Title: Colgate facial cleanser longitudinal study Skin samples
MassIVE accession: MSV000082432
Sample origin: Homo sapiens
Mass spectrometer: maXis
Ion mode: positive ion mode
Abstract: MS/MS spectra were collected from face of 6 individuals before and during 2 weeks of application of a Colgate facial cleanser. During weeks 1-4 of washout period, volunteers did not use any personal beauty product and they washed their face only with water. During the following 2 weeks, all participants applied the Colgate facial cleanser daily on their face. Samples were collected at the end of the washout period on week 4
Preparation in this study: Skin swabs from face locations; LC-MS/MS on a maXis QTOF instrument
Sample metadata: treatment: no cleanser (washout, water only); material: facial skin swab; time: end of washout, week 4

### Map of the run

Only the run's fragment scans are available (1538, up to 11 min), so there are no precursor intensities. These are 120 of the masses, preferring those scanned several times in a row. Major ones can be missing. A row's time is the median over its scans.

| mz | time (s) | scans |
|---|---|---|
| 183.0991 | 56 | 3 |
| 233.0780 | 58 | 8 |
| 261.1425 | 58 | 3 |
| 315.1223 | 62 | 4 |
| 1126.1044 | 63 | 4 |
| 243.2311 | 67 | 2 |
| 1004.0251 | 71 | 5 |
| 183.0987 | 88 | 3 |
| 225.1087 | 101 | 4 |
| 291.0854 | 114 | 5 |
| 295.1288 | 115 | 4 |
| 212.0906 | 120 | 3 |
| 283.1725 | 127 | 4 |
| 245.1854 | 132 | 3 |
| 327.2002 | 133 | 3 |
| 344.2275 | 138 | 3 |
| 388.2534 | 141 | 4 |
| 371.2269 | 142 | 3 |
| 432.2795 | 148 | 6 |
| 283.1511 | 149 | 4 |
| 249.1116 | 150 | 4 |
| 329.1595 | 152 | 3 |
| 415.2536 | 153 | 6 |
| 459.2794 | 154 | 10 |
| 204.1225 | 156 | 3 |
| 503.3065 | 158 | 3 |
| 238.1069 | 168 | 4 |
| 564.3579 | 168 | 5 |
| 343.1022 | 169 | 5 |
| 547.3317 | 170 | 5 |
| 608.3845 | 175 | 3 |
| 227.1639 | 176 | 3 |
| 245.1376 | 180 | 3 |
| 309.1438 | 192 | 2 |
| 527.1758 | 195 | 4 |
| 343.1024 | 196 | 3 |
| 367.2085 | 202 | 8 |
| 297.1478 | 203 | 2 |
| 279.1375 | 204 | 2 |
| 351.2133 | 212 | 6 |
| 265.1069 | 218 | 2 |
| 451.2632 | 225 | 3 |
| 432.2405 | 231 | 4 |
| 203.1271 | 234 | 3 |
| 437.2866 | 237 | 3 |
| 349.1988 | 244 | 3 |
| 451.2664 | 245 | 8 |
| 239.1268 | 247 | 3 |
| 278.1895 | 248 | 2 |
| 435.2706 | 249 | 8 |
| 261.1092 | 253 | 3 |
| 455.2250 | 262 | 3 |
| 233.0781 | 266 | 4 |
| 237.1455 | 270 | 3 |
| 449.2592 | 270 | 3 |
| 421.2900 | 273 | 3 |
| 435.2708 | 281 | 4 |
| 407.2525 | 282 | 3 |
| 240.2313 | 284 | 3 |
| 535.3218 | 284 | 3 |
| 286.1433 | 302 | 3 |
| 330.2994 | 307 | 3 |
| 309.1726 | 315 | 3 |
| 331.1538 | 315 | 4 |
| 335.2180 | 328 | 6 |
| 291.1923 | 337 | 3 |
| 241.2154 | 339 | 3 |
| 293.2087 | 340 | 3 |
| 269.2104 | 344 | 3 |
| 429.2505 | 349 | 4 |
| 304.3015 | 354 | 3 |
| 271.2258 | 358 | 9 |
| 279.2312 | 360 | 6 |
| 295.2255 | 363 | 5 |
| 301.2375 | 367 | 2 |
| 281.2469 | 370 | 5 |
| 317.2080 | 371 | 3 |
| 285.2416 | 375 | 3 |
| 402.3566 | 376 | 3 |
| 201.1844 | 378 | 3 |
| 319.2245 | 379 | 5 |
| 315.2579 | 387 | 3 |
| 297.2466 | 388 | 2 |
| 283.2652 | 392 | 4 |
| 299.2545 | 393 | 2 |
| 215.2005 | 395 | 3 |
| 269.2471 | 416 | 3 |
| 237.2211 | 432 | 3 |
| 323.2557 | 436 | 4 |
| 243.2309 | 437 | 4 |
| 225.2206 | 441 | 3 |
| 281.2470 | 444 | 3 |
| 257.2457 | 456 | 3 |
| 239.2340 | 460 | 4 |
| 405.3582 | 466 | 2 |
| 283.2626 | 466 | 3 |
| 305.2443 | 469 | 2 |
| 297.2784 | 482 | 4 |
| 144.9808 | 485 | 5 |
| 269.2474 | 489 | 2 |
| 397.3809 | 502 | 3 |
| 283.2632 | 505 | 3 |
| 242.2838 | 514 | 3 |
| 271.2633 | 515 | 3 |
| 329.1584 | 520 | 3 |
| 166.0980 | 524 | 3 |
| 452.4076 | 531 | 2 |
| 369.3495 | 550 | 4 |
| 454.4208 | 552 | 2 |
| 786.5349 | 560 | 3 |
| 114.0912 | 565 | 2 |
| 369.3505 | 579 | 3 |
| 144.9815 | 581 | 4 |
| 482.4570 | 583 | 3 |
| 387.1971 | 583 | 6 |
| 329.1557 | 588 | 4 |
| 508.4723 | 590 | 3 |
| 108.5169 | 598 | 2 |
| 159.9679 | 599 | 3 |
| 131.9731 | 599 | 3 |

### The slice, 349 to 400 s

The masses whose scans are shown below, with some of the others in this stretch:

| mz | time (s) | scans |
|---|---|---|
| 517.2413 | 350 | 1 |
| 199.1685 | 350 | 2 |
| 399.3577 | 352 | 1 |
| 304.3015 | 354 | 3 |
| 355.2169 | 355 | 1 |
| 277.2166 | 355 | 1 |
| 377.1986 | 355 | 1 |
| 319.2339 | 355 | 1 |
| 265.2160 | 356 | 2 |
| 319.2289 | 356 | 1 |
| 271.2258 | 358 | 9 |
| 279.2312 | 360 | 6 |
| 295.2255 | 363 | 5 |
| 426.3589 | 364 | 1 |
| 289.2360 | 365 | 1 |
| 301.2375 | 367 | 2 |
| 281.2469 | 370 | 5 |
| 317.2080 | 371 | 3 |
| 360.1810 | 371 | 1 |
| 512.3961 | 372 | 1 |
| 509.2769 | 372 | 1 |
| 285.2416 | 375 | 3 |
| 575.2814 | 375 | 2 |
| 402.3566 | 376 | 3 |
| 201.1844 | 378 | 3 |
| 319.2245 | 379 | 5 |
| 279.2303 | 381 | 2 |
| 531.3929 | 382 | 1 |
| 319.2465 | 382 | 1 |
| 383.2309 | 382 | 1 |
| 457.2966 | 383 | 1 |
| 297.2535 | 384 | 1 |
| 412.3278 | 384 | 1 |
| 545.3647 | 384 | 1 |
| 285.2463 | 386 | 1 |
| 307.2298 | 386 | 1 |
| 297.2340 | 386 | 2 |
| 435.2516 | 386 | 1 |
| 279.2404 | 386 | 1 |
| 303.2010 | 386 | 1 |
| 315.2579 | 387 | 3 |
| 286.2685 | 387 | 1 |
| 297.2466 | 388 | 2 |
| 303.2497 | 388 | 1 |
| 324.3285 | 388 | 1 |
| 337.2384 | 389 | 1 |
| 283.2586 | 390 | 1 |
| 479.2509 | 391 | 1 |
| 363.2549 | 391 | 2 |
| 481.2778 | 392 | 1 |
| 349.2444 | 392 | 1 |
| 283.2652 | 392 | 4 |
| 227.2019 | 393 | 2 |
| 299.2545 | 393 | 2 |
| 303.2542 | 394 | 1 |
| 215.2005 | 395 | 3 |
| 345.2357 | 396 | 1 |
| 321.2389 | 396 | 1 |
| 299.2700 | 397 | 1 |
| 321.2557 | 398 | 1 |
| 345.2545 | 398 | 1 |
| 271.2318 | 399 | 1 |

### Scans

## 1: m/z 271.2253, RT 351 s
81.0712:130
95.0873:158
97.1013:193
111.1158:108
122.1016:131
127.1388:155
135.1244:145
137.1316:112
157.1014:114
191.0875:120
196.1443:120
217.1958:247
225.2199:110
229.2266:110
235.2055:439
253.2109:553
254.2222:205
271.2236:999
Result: Neutral losses: 2 H2O to 235.2055, CH2O2 to 225.2199. Small ions: 111.1158 C8H15+, 97.1013 C7H13+.

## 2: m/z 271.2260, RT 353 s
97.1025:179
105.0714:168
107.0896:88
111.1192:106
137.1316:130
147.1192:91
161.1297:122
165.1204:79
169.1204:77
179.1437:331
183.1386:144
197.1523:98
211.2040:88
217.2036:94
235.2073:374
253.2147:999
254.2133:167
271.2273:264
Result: Likely formula C16H30O3 ([M+H]+, ion C16H31O3+).

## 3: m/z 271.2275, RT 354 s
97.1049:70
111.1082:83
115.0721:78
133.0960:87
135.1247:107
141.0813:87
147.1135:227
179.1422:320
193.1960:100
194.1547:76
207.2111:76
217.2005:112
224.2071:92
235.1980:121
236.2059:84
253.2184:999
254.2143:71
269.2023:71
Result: Best ion formula, uncertain: C16H31O3+.

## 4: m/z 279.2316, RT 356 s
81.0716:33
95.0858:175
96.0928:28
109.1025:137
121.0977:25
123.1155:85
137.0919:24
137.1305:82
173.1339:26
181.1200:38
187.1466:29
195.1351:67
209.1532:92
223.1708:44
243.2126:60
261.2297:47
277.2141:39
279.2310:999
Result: Ion formula C18H31O2+; adduct and structure open. A better scan would help confirm this.

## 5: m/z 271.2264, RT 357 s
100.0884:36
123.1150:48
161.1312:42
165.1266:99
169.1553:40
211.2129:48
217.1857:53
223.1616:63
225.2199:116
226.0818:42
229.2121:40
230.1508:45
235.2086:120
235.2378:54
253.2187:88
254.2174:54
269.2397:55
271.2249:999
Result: Best ion formula, uncertain: C16H31O3+.

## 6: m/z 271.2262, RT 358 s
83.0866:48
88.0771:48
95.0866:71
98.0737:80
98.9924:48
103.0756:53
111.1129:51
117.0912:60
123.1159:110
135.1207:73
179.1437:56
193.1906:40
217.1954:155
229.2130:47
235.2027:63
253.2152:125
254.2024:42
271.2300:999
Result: Neutral losses: H2O to 253.2152, 3 H2O to 217.1954. Small ions: 95.0866 C7H11+, 83.0866 C6H11+.

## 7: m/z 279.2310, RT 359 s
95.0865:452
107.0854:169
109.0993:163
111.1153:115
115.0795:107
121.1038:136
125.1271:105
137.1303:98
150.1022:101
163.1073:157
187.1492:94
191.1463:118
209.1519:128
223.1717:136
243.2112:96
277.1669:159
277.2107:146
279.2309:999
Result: Ion formula C18H31O2+; adduct and structure open.

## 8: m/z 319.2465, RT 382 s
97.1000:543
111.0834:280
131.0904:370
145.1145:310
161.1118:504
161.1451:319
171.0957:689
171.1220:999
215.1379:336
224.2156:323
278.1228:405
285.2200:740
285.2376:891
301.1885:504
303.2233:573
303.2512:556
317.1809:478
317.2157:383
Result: Small ions: 97.1000 C7H13+.

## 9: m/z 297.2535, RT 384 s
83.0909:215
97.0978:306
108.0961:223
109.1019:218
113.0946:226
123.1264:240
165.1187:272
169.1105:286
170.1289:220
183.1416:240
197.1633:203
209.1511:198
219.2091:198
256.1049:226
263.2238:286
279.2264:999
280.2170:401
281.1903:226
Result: Small ions: 109.1019 C8H13+.

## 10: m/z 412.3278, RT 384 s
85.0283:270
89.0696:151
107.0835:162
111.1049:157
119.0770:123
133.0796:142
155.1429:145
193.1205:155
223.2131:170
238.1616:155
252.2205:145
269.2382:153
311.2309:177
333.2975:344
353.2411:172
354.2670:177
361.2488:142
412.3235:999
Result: Small ions: 89.0696 C3H9N2O+, 85.0283 C4H5O2+.

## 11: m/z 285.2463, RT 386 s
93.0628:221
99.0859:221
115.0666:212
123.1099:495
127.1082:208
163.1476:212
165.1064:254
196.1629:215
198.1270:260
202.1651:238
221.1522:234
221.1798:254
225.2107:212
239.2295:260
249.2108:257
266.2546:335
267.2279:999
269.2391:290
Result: No confident match or formula.

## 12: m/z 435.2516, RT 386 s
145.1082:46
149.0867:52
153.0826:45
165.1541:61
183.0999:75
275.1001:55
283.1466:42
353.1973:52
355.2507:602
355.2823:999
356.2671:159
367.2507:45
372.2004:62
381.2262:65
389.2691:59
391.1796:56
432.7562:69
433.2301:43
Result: A weak lead: PA 18:0, C21H41O8P, [M+H-H2O]+.
Annotated peaks: m/z 183.0999 C10H15O3+ | m/z 355.2823 C21H39O4+ (loss of HPO3)

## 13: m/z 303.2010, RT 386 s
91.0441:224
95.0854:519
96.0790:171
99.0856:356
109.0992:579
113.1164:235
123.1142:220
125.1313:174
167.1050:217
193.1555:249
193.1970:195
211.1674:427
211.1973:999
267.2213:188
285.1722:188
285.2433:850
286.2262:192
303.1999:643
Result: Small ions: 125.1313 C9H17+, 95.0854 C7H11+.

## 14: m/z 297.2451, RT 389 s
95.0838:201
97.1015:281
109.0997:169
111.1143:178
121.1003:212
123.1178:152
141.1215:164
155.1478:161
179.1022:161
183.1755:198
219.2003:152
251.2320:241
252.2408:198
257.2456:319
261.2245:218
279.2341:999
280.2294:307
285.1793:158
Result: Neutral losses: H2O to 279.2341, 2 H2O to 261.2245. Small ions: 123.1178 C9H15+, 97.1015 C7H13+.

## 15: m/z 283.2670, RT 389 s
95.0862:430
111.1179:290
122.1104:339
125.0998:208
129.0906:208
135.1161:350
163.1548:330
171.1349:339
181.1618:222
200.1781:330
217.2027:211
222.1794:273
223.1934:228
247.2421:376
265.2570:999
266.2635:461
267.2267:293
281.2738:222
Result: Neutral losses: H2O to 265.2570.

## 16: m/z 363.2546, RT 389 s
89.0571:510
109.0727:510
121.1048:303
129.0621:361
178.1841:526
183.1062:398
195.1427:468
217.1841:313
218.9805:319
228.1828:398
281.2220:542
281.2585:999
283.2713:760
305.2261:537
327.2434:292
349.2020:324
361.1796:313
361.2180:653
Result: Best ion formula, uncertain: C22H35O4+. A better scan would help confirm this.

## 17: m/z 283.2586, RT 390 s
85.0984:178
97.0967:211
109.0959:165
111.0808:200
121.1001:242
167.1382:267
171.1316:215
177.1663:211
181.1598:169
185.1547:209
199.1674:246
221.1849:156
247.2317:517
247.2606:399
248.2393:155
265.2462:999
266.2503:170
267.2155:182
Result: Unassigned.

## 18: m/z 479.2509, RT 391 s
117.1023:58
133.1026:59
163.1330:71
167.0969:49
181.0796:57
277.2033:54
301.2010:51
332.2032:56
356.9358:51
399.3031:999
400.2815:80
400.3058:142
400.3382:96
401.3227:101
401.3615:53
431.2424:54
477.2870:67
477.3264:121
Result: Small ions: 163.1330 C8H19O3+, 117.1023 C5H13N2O+.

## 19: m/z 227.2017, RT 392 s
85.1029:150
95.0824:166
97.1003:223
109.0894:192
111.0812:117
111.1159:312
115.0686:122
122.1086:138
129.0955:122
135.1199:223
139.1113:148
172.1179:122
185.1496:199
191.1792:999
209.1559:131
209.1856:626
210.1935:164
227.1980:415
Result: Likely formula C14H26O2 ([M+H]+, ion C14H27O2+). Some main peaks are unassigned, so the spectrum may be mixed.

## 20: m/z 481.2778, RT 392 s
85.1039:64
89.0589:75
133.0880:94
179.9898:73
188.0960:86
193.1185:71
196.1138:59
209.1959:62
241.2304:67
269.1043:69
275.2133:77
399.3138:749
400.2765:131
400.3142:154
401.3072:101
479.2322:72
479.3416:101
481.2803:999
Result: Small ions: 89.0589 C4H9O2+.

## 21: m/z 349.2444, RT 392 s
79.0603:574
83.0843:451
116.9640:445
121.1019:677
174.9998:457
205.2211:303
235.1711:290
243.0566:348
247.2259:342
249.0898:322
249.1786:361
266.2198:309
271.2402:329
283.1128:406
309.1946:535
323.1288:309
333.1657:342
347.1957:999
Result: Small ions: 121.1019 C9H13+, 83.0843 C6H11+.

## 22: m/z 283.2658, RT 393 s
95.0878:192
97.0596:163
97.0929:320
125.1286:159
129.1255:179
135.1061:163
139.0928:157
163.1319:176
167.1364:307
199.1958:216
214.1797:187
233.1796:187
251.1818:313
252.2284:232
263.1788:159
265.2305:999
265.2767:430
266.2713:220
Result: Unassigned.

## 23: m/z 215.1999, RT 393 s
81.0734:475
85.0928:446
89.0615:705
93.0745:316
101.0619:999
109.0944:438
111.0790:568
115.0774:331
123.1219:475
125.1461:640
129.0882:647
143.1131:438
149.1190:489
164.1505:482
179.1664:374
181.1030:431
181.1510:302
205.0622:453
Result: Ion formula C13H27O2+; adduct and structure open. A better scan would help confirm this.

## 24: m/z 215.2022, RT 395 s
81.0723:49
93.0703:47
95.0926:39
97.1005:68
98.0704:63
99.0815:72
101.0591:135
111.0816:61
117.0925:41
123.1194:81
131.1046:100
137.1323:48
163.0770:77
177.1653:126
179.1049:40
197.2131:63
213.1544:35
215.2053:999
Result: Small ions: 99.0815 C6H11O+.

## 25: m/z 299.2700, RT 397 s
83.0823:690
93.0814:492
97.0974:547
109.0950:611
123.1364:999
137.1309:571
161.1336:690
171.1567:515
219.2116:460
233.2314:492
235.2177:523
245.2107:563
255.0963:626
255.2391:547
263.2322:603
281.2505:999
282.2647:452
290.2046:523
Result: No confident match or formula.

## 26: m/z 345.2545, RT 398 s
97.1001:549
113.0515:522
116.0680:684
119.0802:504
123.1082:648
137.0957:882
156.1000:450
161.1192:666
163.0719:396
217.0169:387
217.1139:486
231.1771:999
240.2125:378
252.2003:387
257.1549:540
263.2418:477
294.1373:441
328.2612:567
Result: Small ions: 119.0802 C4H11N2O2+, 97.1001 C7H13+.

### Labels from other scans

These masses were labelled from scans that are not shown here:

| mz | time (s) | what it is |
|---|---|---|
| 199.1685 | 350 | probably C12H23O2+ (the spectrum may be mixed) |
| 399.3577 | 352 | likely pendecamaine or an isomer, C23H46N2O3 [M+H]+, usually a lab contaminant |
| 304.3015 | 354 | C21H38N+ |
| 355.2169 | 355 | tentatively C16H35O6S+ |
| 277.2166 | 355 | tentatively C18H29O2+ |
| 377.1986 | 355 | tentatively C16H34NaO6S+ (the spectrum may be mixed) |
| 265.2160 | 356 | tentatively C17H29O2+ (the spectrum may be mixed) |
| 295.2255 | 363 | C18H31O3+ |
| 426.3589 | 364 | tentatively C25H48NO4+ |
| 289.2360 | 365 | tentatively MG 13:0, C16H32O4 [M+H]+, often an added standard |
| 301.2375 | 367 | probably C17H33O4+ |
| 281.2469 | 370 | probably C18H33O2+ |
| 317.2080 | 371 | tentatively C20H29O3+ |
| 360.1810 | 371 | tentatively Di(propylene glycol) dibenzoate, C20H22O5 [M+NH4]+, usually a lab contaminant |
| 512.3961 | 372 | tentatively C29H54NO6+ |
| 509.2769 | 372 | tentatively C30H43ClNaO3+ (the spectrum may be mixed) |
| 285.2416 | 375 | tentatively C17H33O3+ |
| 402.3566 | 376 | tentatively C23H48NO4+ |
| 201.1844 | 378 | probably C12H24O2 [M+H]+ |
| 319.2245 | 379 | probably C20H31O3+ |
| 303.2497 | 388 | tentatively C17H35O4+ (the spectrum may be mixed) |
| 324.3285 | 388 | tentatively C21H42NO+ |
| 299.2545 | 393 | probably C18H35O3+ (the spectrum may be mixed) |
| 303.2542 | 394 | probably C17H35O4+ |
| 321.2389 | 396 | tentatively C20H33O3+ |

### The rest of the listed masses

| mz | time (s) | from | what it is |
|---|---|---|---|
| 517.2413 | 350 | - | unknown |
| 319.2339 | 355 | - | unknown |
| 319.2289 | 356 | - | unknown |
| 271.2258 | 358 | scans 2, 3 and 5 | probably C16H30O3 [M+H]+ |
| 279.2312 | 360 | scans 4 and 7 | probably C18H31O2+ |
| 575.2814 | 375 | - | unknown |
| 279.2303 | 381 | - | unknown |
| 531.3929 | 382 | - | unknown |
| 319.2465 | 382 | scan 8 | unknown |
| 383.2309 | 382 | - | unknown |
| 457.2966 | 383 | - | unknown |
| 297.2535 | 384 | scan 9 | unknown |
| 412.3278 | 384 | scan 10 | unknown |
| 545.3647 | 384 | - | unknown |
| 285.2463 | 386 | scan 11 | unknown |
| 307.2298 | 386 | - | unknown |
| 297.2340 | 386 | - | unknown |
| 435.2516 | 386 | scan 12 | tentatively PA 18:0, C21H41O8P [M+H-H2O]+ |
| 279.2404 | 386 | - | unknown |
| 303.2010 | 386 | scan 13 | unknown |
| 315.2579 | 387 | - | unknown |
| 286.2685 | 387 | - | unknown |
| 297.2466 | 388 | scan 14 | unknown |
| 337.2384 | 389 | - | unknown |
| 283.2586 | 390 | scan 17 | unknown |
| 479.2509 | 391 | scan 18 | unknown |
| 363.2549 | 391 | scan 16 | tentatively C22H35O4+ |
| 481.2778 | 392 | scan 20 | unknown |
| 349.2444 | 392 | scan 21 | unknown |
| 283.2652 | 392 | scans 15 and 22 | unknown |
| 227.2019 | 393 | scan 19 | probably C14H26O2 [M+H]+ (the spectrum may be mixed) |
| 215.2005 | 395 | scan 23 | probably C13H27O2+ |
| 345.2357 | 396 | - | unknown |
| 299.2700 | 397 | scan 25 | unknown |
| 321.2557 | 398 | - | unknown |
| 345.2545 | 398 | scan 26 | unknown |
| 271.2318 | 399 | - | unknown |